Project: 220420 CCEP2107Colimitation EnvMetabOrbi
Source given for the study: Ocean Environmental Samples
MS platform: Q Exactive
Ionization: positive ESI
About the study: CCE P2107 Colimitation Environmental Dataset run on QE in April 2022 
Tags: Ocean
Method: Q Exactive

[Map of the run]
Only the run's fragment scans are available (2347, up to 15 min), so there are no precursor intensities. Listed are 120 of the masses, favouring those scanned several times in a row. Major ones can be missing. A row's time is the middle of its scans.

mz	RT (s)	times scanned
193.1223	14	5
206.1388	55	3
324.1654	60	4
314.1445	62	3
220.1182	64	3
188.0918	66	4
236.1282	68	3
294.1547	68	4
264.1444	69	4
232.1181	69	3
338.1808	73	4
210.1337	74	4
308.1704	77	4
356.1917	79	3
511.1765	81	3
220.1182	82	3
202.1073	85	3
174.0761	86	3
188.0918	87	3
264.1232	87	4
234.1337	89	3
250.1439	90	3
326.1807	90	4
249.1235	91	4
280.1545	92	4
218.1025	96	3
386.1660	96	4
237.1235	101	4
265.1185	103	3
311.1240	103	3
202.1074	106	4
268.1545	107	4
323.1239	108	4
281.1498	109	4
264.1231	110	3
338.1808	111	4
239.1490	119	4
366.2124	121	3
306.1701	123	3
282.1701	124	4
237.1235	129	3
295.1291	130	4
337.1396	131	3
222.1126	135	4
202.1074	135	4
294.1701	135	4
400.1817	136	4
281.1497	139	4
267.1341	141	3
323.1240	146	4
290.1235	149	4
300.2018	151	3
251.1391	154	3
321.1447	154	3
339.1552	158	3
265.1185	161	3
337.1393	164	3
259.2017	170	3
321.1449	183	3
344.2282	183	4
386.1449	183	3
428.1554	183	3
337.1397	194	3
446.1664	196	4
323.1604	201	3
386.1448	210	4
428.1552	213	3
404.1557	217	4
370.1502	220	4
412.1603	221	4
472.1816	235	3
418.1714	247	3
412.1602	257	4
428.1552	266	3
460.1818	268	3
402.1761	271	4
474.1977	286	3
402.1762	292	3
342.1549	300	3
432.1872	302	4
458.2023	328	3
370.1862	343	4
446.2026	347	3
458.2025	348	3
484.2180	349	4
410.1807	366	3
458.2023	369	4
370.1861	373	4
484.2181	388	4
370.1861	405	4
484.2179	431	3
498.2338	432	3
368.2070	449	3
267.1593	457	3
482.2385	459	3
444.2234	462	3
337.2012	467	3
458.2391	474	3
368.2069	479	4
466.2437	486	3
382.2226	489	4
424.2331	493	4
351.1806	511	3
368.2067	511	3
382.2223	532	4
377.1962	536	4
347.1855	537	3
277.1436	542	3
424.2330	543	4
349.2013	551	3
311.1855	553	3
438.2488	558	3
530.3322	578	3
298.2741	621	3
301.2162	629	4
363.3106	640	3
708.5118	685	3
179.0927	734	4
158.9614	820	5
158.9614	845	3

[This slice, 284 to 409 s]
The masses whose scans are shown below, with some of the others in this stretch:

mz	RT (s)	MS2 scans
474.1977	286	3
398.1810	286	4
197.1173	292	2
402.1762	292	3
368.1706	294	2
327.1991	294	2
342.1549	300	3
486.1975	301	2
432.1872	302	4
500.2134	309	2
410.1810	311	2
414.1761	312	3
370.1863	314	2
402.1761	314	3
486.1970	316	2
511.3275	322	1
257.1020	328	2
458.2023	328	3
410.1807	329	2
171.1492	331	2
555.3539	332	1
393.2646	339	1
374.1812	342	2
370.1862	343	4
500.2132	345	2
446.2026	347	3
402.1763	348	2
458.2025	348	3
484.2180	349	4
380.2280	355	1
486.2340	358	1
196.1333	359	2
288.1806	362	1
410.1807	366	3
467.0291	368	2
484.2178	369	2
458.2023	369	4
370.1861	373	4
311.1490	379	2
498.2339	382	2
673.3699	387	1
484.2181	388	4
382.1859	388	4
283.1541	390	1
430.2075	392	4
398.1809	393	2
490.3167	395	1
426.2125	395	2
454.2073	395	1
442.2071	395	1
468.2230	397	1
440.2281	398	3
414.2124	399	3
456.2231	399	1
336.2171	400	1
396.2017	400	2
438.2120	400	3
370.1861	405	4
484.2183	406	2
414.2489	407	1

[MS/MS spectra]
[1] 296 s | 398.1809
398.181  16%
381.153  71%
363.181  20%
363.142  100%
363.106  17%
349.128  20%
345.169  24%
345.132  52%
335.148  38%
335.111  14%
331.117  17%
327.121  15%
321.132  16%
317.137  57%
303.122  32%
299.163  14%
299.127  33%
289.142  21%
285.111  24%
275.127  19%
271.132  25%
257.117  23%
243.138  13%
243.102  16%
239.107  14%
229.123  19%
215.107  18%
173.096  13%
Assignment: Ion C19H28NO8+, likely [M+NH4]+ of C19H24O8; structure open.

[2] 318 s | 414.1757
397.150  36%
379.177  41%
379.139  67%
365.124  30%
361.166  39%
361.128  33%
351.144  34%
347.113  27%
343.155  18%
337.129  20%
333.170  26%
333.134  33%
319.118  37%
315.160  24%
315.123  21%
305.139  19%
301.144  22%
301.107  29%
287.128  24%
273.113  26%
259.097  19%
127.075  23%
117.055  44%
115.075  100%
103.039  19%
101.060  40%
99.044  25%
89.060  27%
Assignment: Ion C19H28NO9+, likely [M+NH4]+ of C19H24O9; structure open. Confidence 0.88.
Peak assignments: 89.060 = C4H9O2+ | 99.044 = C5H7O2+ | 101.060 = C5H9O2+ | 103.039 = C4H7O3+ | 115.075 = C6H11O2+ | 117.055 = C5H9O3+ | 127.075 = C7H11O2+ | 273.113 = C16H17O4+ | 287.128 = C17H19O4+ | 301.107 = C17H17O5+ | 301.144 = C18H21O4+ | 305.139 = C17H21O5+ | 315.123 = C18H19O5+ | 319.118 = C17H19O6+ | 333.134 = C18H21O6+ | 337.129 = C17H21O7+ (loss of C2H7NO2) | 347.113 = C18H19O7+ | 351.144 = C18H23O7+ (loss of CH5NO2) | 361.128 = C19H21O7+ (loss of 2 H2O + NH3) | 365.124 = C18H21O8+ | 379.139 = C19H23O8+ (loss of H2O + NH3) | 397.150 = C19H25O9+ (loss of NH3)

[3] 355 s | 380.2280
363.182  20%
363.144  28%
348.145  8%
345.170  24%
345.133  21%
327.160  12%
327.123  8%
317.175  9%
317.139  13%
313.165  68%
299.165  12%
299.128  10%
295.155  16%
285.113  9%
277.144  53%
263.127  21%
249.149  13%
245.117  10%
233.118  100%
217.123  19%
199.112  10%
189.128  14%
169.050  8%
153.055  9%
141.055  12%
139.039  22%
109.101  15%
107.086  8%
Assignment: Tentative composition C17H34NO8+. Confidence 0.57.
Peak assignments: 107.086 = C8H11+ | 109.101 = C8H13+ | 139.039 = C7H7O3+ | 141.055 = C7H9O3+ | 153.055 = C8H9O3+ | 169.050 = C8H9O4+ | 189.128 = C13H17O+ | 199.112 = C14H15O+ | 217.123 = C14H17O2+ | 233.118 = C14H17O3+ | 249.149 = C15H21O3+ | 263.127 = C15H19O4+ | 277.144 = C16H21O4+ | 295.155 = C16H23O5+ | 313.165 = C16H25O6+

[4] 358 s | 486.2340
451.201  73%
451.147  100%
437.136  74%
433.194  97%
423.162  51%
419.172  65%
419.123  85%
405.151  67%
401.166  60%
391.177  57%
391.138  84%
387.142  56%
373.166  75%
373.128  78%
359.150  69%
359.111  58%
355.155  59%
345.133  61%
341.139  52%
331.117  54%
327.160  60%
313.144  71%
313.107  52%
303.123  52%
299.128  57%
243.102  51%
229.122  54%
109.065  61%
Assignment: Probably not a sample metabolite as such: calcium adduct ion, CaC18H39N4O7Na+. Confidence 0.67.

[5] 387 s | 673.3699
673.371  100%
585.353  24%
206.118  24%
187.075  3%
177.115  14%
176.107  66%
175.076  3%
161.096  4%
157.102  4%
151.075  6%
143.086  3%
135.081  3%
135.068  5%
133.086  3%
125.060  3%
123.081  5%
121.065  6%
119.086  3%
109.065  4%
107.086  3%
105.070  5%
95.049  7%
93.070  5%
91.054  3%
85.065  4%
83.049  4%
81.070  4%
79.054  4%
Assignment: Low-mass fragments fit 157.102 C12H13+, 151.075 C9H11O2+, 133.086 C6H13O3+, 123.081 C8H11O+, 121.065 C8H9O+, 119.086 C9H11+, 109.065 C7H9O+, 105.070 C8H9+, 95.049 C6H7O+, 93.070 C7H9+, 85.065 C5H9O+, 83.049 C5H7O+, 81.070 C6H9+, 79.054 C6H7+. Formula candidates: C36H53N2O10+, score 0.29.

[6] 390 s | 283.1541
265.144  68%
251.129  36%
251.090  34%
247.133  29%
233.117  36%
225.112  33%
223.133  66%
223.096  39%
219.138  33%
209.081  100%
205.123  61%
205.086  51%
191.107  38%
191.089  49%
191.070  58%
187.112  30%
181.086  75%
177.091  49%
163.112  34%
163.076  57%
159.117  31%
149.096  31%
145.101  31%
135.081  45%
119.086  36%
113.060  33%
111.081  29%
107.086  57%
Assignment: Ion C15H23O5+, likely [M+H]+ of C15H22O5; structure open. Confidence 0.77.
Peak assignments: 107.086 = C8H11+ | 111.081 = C7H11O+ | 113.060 = C6H9O2+ | 119.086 = C9H11+ | 135.081 = C9H11O+ | 145.101 = C11H13+ | 149.096 = C10H13O+ | 159.117 = C12H15+ | 163.076 = C10H11O2+ | 163.112 = C11H15O+ | 177.091 = C11H13O2+ | 181.086 = C10H13O3+ | 187.112 = C13H15O+ | 191.107 = C12H15O2+ (loss of C3H8O3) | 205.086 = C12H13O3+ | 205.123 = C13H17O2+ (loss of C2H6O3) | 209.081 = C11H13O4+ (loss of C4H10O) | 219.138 = C14H19O2+ (loss of CH2O2 + H2O) | 223.096 = C12H15O4+ (loss of C3H8O) | 223.133 = C13H19O3+ (loss of C2H4O2) | 225.112 = C12H17O4+ (loss of C3H6O) | 233.117 = C14H17O3+ | 247.133 = C15H19O3+ (loss of 2 H2O) | 251.129 = C14H19O4+ (loss of CH4O) | 265.144 = C15H21O4+ (loss of H2O)

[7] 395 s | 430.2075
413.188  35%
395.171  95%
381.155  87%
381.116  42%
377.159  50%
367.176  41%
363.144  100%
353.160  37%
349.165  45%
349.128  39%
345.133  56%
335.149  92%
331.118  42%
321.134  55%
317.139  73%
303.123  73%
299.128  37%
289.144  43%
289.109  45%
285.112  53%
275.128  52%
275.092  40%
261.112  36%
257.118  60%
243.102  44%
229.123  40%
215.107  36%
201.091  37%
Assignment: Ion C20H32NO9+, likely [M+NH4]+ of C20H28O9; structure open. Confidence 0.99.
Peak assignments: 201.091 = C13H13O2+ | 215.107 = C14H15O2+ | 229.123 = C15H17O2+ | 285.112 = C17H17O4+ | 289.144 = C17H21O4+ | 299.128 = C18H19O4+ | 303.123 = C17H19O5+ | 317.139 = C18H21O5+ | 321.134 = C17H21O6+ | 331.118 = C18H19O6+ | 335.149 = C18H23O6+ | 345.133 = C19H21O6+ | 349.128 = C18H21O7+ | 349.165 = C19H25O6+ | 353.160 = C18H25O7+ (loss of C2H7NO2) | 363.144 = C19H23O7+ | 367.176 = C19H27O7+ (loss of CH5NO2) | 377.159 = C20H25O7+ (loss of 2 H2O + NH3) | 381.155 = C19H25O8+ | 395.171 = C20H27O8+ (loss of H2O + NH3)

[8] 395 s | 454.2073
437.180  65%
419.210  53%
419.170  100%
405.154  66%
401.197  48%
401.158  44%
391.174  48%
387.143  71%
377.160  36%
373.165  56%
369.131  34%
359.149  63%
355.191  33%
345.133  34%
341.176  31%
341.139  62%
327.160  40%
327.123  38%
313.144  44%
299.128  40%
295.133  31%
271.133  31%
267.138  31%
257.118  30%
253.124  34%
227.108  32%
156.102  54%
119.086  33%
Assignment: The ion is C22H32NO9+. Confidence 1.00.
Peak assignments: 119.086 = C9H11+ | 156.102 = C8H14NO2+ | 227.108 = C15H15O2+ | 257.118 = C16H17O3+ | 271.133 = C17H19O3+ | 295.133 = C19H19O3+ | 313.144 = C19H21O4+ | 327.123 = C19H19O5+ | 327.160 = C20H23O4+ | 341.139 = C20H21O5+ | 341.176 = C21H25O4+ | 345.133 = C19H21O6+ | 359.149 = C20H23O6+ | 373.165 = C21H25O6+ | 377.160 = C20H25O7+ (loss of C2H7NO2) | 387.143 = C21H23O7+ | 391.174 = C21H27O7+ (loss of CH5NO2) | 405.154 = C21H25O8+ | 419.170 = C22H27O8+ (loss of H2O + NH3)

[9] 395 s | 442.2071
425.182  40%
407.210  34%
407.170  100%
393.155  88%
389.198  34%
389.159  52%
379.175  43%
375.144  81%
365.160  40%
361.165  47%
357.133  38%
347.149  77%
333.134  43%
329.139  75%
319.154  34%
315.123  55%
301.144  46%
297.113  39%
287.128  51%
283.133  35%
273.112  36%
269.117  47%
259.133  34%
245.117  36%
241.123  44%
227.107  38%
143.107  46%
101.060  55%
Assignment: Ion C21H32NO9+, likely [M+NH4]+ of C21H28O9; structure open. Confidence 0.96.
Peak assignments: 101.060 = C5H9O2+ | 143.107 = C8H15O2+ | 227.107 = C15H15O2+ | 241.123 = C16H17O2+ | 245.117 = C15H17O3+ | 259.133 = C16H19O3+ | 283.133 = C18H19O3+ | 297.113 = C18H17O4+ | 301.144 = C18H21O4+ | 315.123 = C18H19O5+ | 319.154 = C18H23O5+ | 329.139 = C19H21O5+ | 333.134 = C18H21O6+ | 347.149 = C19H23O6+ | 357.133 = C20H21O6+ | 361.165 = C20H25O6+ | 365.160 = C19H25O7+ (loss of C2H7NO2) | 375.144 = C20H23O7+ | 379.175 = C20H27O7+ (loss of CH5NO2) | 393.155 = C20H25O8+ | 407.170 = C21H27O8+ (loss of H2O + NH3) | 425.182 = C21H29O9+ (loss of NH3)

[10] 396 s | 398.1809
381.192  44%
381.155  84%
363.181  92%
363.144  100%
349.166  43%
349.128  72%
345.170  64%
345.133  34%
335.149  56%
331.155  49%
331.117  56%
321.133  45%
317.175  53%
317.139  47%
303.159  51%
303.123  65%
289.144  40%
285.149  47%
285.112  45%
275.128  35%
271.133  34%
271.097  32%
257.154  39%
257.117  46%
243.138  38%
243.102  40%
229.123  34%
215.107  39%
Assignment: Ion C19H28NO8+, likely [M+NH4]+ of C19H24O8; structure open. Confidence 0.99.
Peak assignments: 215.107 = C14H15O2+ | 229.123 = C15H17O2+ | 243.138 = C16H19O2+ | 257.117 = C16H17O3+ | 257.154 = C17H21O2+ | 271.097 = C16H15O4+ | 271.133 = C17H19O3+ | 275.128 = C16H19O4+ | 285.112 = C17H17O4+ | 285.149 = C18H21O3+ | 289.144 = C17H21O4+ | 303.123 = C17H19O5+ | 303.159 = C18H23O4+ (loss of CH5NO4) | 317.139 = C18H21O5+ | 321.133 = C17H21O6+ (loss of C2H7NO2) | 331.117 = C18H19O6+ | 335.149 = C18H23O6+ (loss of CH5NO2) | 345.133 = C19H21O6+ (loss of 2 H2O + NH3) | 349.128 = C18H21O7+ | 363.144 = C19H23O7+ (loss of H2O + NH3) | 381.155 = C19H25O8+ (loss of NH3)

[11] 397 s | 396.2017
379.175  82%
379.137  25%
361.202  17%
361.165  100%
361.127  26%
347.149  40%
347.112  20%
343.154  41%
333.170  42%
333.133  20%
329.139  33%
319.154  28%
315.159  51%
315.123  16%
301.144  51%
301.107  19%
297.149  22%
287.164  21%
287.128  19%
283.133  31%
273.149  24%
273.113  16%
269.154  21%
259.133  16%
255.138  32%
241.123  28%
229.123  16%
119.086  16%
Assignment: Ion C20H30NO7+, likely [M+NH4]+ of C20H26O7; structure open. Confidence 0.99.
Peak assignments: 119.086 = C9H11+ | 229.123 = C15H17O2+ | 255.138 = C17H19O2+ | 259.133 = C16H19O3+ | 269.154 = C18H21O2+ | 273.149 = C17H21O3+ | 283.133 = C18H19O3+ | 287.128 = C17H19O4+ | 287.164 = C18H23O3+ | 297.149 = C19H21O3+ | 301.107 = C17H17O5+ | 301.144 = C18H21O4+ | 315.123 = C18H19O5+ | 315.159 = C19H23O4+ | 319.154 = C18H23O5+ (loss of C2H7NO2) | 329.139 = C19H21O5+ | 333.133 = C18H21O6+ | 333.170 = C19H25O5+ (loss of CH5NO2) | 343.154 = C20H23O5+ (loss of 2 H2O + NH3) | 347.149 = C19H23O6+ | 361.165 = C20H25O6+ (loss of H2O + NH3) | 379.175 = C20H27O7+ (loss of NH3)

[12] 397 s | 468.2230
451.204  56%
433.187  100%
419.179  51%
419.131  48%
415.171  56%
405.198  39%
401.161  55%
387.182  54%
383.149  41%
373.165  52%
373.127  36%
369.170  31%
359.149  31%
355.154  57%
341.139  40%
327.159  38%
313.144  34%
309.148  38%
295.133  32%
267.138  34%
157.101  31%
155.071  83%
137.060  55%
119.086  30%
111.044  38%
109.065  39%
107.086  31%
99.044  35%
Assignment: Ion C23H34NO9+, likely [M+NH4]+ of C23H30O9; structure open. Confidence 0.97.
Peak assignments: 99.044 = C5H7O2+ | 107.086 = C8H11+ | 109.065 = C7H9O+ | 111.044 = C6H7O2+ | 119.086 = C9H11+ | 137.060 = C8H9O2+ | 155.071 = C8H11O3+ | 157.101 = C12H13+ | 309.148 = C20H21O3+ | 327.159 = C20H23O4+ | 341.139 = C20H21O5+ | 355.154 = C21H23O5+ | 359.149 = C20H23O6+ | 369.170 = C22H25O5+ | 373.165 = C21H25O6+ | 383.149 = C22H23O6+ | 387.182 = C22H27O6+ | 401.161 = C22H25O7+ | 433.187 = C23H29O8+ (loss of H2O + NH3)

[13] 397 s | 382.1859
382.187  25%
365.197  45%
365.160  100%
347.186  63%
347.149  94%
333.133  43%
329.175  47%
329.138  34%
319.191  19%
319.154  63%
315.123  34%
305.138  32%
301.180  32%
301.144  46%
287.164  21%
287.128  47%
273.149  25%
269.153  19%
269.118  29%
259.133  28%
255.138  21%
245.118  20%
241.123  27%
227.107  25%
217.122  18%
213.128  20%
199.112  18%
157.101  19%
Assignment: Ion C19H28NO7+, likely [M+NH4]+ of C19H24O7; structure open. Confidence 0.94.
Peak assignments: 157.101 = C12H13+ | 199.112 = C14H15O+ | 213.128 = C15H17O+ | 217.122 = C14H17O2+ | 241.123 = C16H17O2+ | 245.118 = C15H17O3+ | 255.138 = C17H19O2+ | 259.133 = C16H19O3+ | 269.118 = C17H17O3+ | 269.153 = C18H21O2+ | 273.149 = C17H21O3+ | 287.128 = C17H19O4+ | 287.164 = C18H23O3+ (loss of CH5NO4) | 301.144 = C18H21O4+ | 305.138 = C17H21O5+ (loss of C2H7NO2) | 315.123 = C18H19O5+ | 319.154 = C18H23O5+ (loss of CH5NO2) | 329.138 = C19H21O5+ (loss of 2 H2O + NH3) | 333.133 = C18H21O6+ | 347.149 = C19H23O6+ (loss of H2O + NH3) | 365.160 = C19H25O7+ (loss of NH3) | 382.187 = C19H28NO7+ (precursor)

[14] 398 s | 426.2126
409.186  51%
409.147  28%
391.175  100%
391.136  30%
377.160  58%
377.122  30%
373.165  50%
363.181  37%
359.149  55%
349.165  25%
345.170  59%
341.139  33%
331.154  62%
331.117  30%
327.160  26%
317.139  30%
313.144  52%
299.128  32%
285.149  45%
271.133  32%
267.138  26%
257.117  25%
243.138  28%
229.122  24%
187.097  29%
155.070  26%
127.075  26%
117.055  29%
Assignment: Ion C21H32NO8+, likely [M+NH4]+ of C21H28O8; structure open. Confidence 0.97.
Peak assignments: 117.055 = C5H9O3+ | 127.075 = C7H11O2+ | 155.070 = C8H11O3+ | 187.097 = C9H15O4+ | 229.122 = C15H17O2+ | 243.138 = C16H19O2+ | 267.138 = C18H19O2+ | 285.149 = C18H21O3+ | 299.128 = C18H19O4+ | 313.144 = C19H21O4+ | 317.139 = C18H21O5+ | 327.160 = C20H23O4+ | 331.117 = C18H19O6+ | 331.154 = C19H23O5+ | 341.139 = C20H21O5+ | 345.170 = C20H25O5+ | 349.165 = C19H25O6+ (loss of C2H7NO2) | 359.149 = C20H23O6+ | 363.181 = C20H27O6+ (loss of CH5NO2) | 373.165 = C21H25O6+ (loss of 2 H2O + NH3) | 377.160 = C20H25O7+ | 391.175 = C21H27O7+ (loss of H2O + NH3) | 409.186 = C21H29O8+ (loss of NH3)

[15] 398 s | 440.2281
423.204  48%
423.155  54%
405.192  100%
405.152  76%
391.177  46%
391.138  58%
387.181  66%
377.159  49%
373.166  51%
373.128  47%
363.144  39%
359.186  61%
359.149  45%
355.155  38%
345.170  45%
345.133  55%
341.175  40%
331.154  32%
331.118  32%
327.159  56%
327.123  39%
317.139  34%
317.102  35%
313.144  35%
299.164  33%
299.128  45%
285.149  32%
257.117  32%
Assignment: Ion C22H34NO8+, likely [M+NH4]+ of C22H30O8; structure open. Confidence 0.96.
Peak assignments: 299.164 = C19H23O3+ | 313.144 = C19H21O4+ | 327.123 = C19H19O5+ | 327.159 = C20H23O4+ | 331.154 = C19H23O5+ | 341.175 = C21H25O4+ | 345.133 = C19H21O6+ | 345.170 = C20H25O5+ | 355.155 = C21H23O5+ | 359.149 = C20H23O6+ | 359.186 = C21H27O5+ | 363.144 = C19H23O7+ | 373.166 = C21H25O6+ | 377.159 = C20H25O7+ | 387.181 = C22H27O6+ (loss of 2 H2O + NH3) | 405.192 = C22H29O7+ (loss of H2O + NH3)

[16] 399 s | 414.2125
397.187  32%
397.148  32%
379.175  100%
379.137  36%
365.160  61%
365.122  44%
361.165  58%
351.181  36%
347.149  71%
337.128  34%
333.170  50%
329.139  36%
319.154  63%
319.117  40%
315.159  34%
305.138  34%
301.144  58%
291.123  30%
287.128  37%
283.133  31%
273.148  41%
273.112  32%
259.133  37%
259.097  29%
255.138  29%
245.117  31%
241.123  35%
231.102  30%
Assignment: Ion C20H32NO8+, likely [M+NH4]+ of C20H28O8; structure open. Confidence 0.99.
Peak assignments: 255.138 = C17H19O2+ | 273.148 = C17H21O3+ | 283.133 = C18H19O3+ | 287.128 = C17H19O4+ | 301.144 = C18H21O4+ | 305.138 = C17H21O5+ | 315.159 = C19H23O4+ | 319.117 = C17H19O6+ | 319.154 = C18H23O5+ | 329.139 = C19H21O5+ | 333.170 = C19H25O5+ | 337.128 = C17H21O7+ | 347.149 = C19H23O6+ | 351.181 = C19H27O6+ (loss of CH5NO2) | 361.165 = C20H25O6+ (loss of 2 H2O + NH3) | 365.160 = C19H25O7+ | 379.175 = C20H27O7+ (loss of H2O + NH3) | 397.187 = C20H29O8+ (loss of NH3)

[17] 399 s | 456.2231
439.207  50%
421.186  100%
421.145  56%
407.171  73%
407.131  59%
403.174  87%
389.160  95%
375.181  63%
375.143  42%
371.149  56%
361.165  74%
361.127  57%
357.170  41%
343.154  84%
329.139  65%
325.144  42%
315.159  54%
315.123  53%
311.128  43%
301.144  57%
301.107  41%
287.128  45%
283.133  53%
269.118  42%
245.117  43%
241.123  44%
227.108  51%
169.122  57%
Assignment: The ion is C22H34NO9+. Confidence 1.00.
Peak assignments: 169.122 = C10H17O2+ | 227.108 = C15H15O2+ | 241.123 = C16H17O2+ | 245.117 = C15H17O3+ | 311.128 = C19H19O4+ | 315.159 = C19H23O4+ | 325.144 = C20H21O4+ | 329.139 = C19H21O5+ | 343.154 = C20H23O5+ | 357.170 = C21H25O5+ | 361.165 = C20H25O6+ | 371.149 = C21H23O6+ | 375.181 = C21H27O6+ | 389.160 = C21H25O7+ | 407.171 = C21H27O8+ | 421.186 = C22H29O8+ (loss of H2O + NH3)

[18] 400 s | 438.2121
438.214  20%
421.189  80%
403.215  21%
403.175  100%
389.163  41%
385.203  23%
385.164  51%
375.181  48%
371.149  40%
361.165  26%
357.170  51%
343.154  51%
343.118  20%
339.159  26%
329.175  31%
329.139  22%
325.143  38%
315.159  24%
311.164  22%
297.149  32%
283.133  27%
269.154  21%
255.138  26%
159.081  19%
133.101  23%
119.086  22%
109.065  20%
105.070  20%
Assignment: Ion C22H32NO8+, likely [M+NH4]+ of C22H28O8; structure open. Confidence 0.97. Class: Prenol lipids.
Peak assignments: 105.070 = C8H9+ | 109.065 = C7H9O+ | 119.086 = C9H11+ | 133.101 = C10H13+ | 159.081 = C11H11O+ | 255.138 = C17H19O2+ | 269.154 = C18H21O2+ | 297.149 = C19H21O3+ | 311.164 = C20H23O3+ | 315.159 = C19H23O4+ | 325.143 = C20H21O4+ | 329.139 = C19H21O5+ | 329.175 = C20H25O4+ | 339.159 = C21H23O4+ | 343.118 = C19H19O6+ | 343.154 = C20H23O5+ | 357.170 = C21H25O5+ | 361.165 = C20H25O6+ (loss of C2H7NO2) | 371.149 = C21H23O6+ | 375.181 = C21H27O6+ (loss of CH5NO2) | 385.164 = C22H25O6+ (loss of 2 H2O + NH3) | 403.175 = C22H27O7+ (loss of H2O + NH3) | 438.214 = C22H32NO8+ (precursor)

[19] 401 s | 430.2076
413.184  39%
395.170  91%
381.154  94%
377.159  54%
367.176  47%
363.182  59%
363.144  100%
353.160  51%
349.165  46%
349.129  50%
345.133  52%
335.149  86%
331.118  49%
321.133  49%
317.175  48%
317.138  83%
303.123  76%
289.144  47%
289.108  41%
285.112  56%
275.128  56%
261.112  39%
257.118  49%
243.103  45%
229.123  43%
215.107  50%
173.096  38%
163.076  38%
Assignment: Ion C20H32NO9+, likely [M+NH4]+ of C20H28O9; structure open. Confidence 0.96.
Peak assignments: 163.076 = C10H11O2+ | 173.096 = C12H13O+ | 215.107 = C14H15O2+ | 229.123 = C15H17O2+ | 285.112 = C17H17O4+ | 289.144 = C17H21O4+ | 303.123 = C17H19O5+ | 317.138 = C18H21O5+ | 317.175 = C19H25O4+ | 321.133 = C17H21O6+ | 331.118 = C18H19O6+ | 335.149 = C18H23O6+ | 345.133 = C19H21O6+ | 349.129 = C18H21O7+ | 349.165 = C19H25O6+ | 353.160 = C18H25O7+ (loss of C2H7NO2) | 363.144 = C19H23O7+ | 367.176 = C19H27O7+ (loss of CH5NO2) | 377.159 = C20H25O7+ (loss of 2 H2O + NH3) | 381.154 = C19H25O8+ | 395.170 = C20H27O8+ (loss of H2O + NH3)

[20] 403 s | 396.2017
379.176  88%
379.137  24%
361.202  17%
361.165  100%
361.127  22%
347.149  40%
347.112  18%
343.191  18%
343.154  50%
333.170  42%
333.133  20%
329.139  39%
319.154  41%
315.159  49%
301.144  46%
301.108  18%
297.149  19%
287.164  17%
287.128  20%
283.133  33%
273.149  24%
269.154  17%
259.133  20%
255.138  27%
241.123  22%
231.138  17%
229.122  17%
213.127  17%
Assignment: Ion C20H30NO7+, likely [M+NH4]+ of C20H26O7; structure open. Confidence 0.97.
Peak assignments: 213.127 = C15H17O+ | 229.122 = C15H17O2+ | 231.138 = C15H19O2+ | 255.138 = C17H19O2+ | 259.133 = C16H19O3+ | 269.154 = C18H21O2+ | 273.149 = C17H21O3+ | 283.133 = C18H19O3+ | 287.128 = C17H19O4+ | 287.164 = C18H23O3+ | 297.149 = C19H21O3+ | 301.108 = C17H17O5+ | 301.144 = C18H21O4+ | 315.159 = C19H23O4+ | 319.154 = C18H23O5+ (loss of C2H7NO2) | 329.139 = C19H21O5+ | 333.133 = C18H21O6+ | 333.170 = C19H25O5+ (loss of CH5NO2) | 343.154 = C20H23O5+ (loss of 2 H2O + NH3) | 347.149 = C19H23O6+ | 361.165 = C20H25O6+ (loss of H2O + NH3) | 379.176 = C20H27O7+ (loss of NH3)

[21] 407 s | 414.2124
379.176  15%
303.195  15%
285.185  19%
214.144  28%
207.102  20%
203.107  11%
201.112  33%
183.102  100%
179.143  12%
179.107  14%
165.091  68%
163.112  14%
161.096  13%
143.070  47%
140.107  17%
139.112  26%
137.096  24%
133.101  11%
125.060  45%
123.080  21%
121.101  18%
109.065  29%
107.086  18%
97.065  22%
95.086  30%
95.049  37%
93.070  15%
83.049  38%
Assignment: The ion is C20H32NO8+. Confidence 1.00.
Peak assignments: 83.049 = C5H7O+ | 93.070 = C7H9+ | 95.049 = C6H7O+ | 95.086 = C7H11+ | 97.065 = C6H9O+ | 107.086 = C8H11+ | 109.065 = C7H9O+ | 121.101 = C9H13+ | 123.080 = C8H11O+ | 125.060 = C7H9O2+ | 133.101 = C10H13+ | 137.096 = C9H13O+ | 139.112 = C9H15O+ | 143.070 = C7H11O3+ | 161.096 = C11H13O+ | 163.112 = C11H15O+ | 165.091 = C10H13O2+ | 179.107 = C11H15O2+ | 179.143 = C12H19O+ | 183.102 = C10H15O3+ | 201.112 = C10H17O4+ | 203.107 = C13H15O2+ | 207.102 = C12H15O3+ | 214.144 = C11H20NO3+ | 285.185 = C19H25O2+ | 303.195 = C19H27O3+ | 379.176 = C20H27O7+ (loss of H2O + NH3)

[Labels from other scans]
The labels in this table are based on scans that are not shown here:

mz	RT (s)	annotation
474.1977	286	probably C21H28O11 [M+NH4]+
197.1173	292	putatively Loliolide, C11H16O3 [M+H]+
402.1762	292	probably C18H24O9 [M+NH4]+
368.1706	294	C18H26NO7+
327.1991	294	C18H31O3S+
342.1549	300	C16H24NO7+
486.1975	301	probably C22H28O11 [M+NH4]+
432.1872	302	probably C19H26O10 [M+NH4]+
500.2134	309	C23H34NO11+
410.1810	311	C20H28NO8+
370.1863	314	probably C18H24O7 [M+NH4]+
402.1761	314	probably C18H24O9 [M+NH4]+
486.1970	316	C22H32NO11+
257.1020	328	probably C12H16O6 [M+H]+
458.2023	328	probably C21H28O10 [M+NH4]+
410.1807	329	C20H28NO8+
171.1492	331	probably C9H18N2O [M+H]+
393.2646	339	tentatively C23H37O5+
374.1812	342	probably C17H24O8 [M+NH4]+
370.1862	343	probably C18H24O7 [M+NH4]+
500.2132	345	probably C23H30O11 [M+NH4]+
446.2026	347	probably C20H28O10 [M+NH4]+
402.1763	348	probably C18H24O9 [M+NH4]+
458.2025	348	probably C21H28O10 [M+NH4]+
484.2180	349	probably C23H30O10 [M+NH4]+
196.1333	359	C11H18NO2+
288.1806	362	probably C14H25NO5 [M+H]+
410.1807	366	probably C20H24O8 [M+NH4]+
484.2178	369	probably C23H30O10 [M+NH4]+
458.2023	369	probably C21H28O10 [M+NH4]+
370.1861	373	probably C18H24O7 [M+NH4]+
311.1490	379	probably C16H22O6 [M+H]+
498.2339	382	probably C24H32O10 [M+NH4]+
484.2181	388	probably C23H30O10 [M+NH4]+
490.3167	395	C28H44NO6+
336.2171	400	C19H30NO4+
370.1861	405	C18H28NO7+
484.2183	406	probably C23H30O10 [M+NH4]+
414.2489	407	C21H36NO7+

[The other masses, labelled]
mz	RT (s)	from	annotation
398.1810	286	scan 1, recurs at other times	probably C19H24O8 [M+NH4]+ (perhaps background, or a peak's tail)
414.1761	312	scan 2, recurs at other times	probably C19H24O9 [M+NH4]+ (perhaps background, or a peak's tail)
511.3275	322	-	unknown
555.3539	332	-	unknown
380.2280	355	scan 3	tentatively C17H34NO8+
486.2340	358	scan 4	probably a calcium adduct ion
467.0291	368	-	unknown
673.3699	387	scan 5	unknown
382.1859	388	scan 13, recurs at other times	probably C19H24O7 [M+NH4]+ (perhaps background, or a peak's tail)
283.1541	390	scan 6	probably C15H22O5 [M+H]+
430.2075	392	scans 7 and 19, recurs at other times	probably C20H28O9 [M+NH4]+ (perhaps background, or a peak's tail)
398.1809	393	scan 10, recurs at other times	probably C19H24O8 [M+NH4]+ (perhaps background, or a peak's tail)
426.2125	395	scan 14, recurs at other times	probably C21H28O8 [M+NH4]+ (perhaps background, or a peak's tail)
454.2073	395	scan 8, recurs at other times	C22H32NO9+ (perhaps background, or a peak's tail)
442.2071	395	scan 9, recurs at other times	probably C21H28O9 [M+NH4]+ (perhaps background, or a peak's tail)
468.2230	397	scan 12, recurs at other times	probably C23H30O9 [M+NH4]+ (perhaps background, or a peak's tail)
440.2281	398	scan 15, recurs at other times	probably C22H30O8 [M+NH4]+ (perhaps background, or a peak's tail)
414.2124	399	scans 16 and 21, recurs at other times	probably C20H28O8 [M+NH4]+ (perhaps background, or a peak's tail)
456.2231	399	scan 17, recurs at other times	C22H34NO9+ (perhaps background, or a peak's tail)
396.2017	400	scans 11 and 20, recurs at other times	probably C20H26O7 [M+NH4]+ (perhaps background, or a peak's tail)
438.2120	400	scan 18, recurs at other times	probably C22H28O8 [M+NH4]+ (perhaps background, or a peak's tail)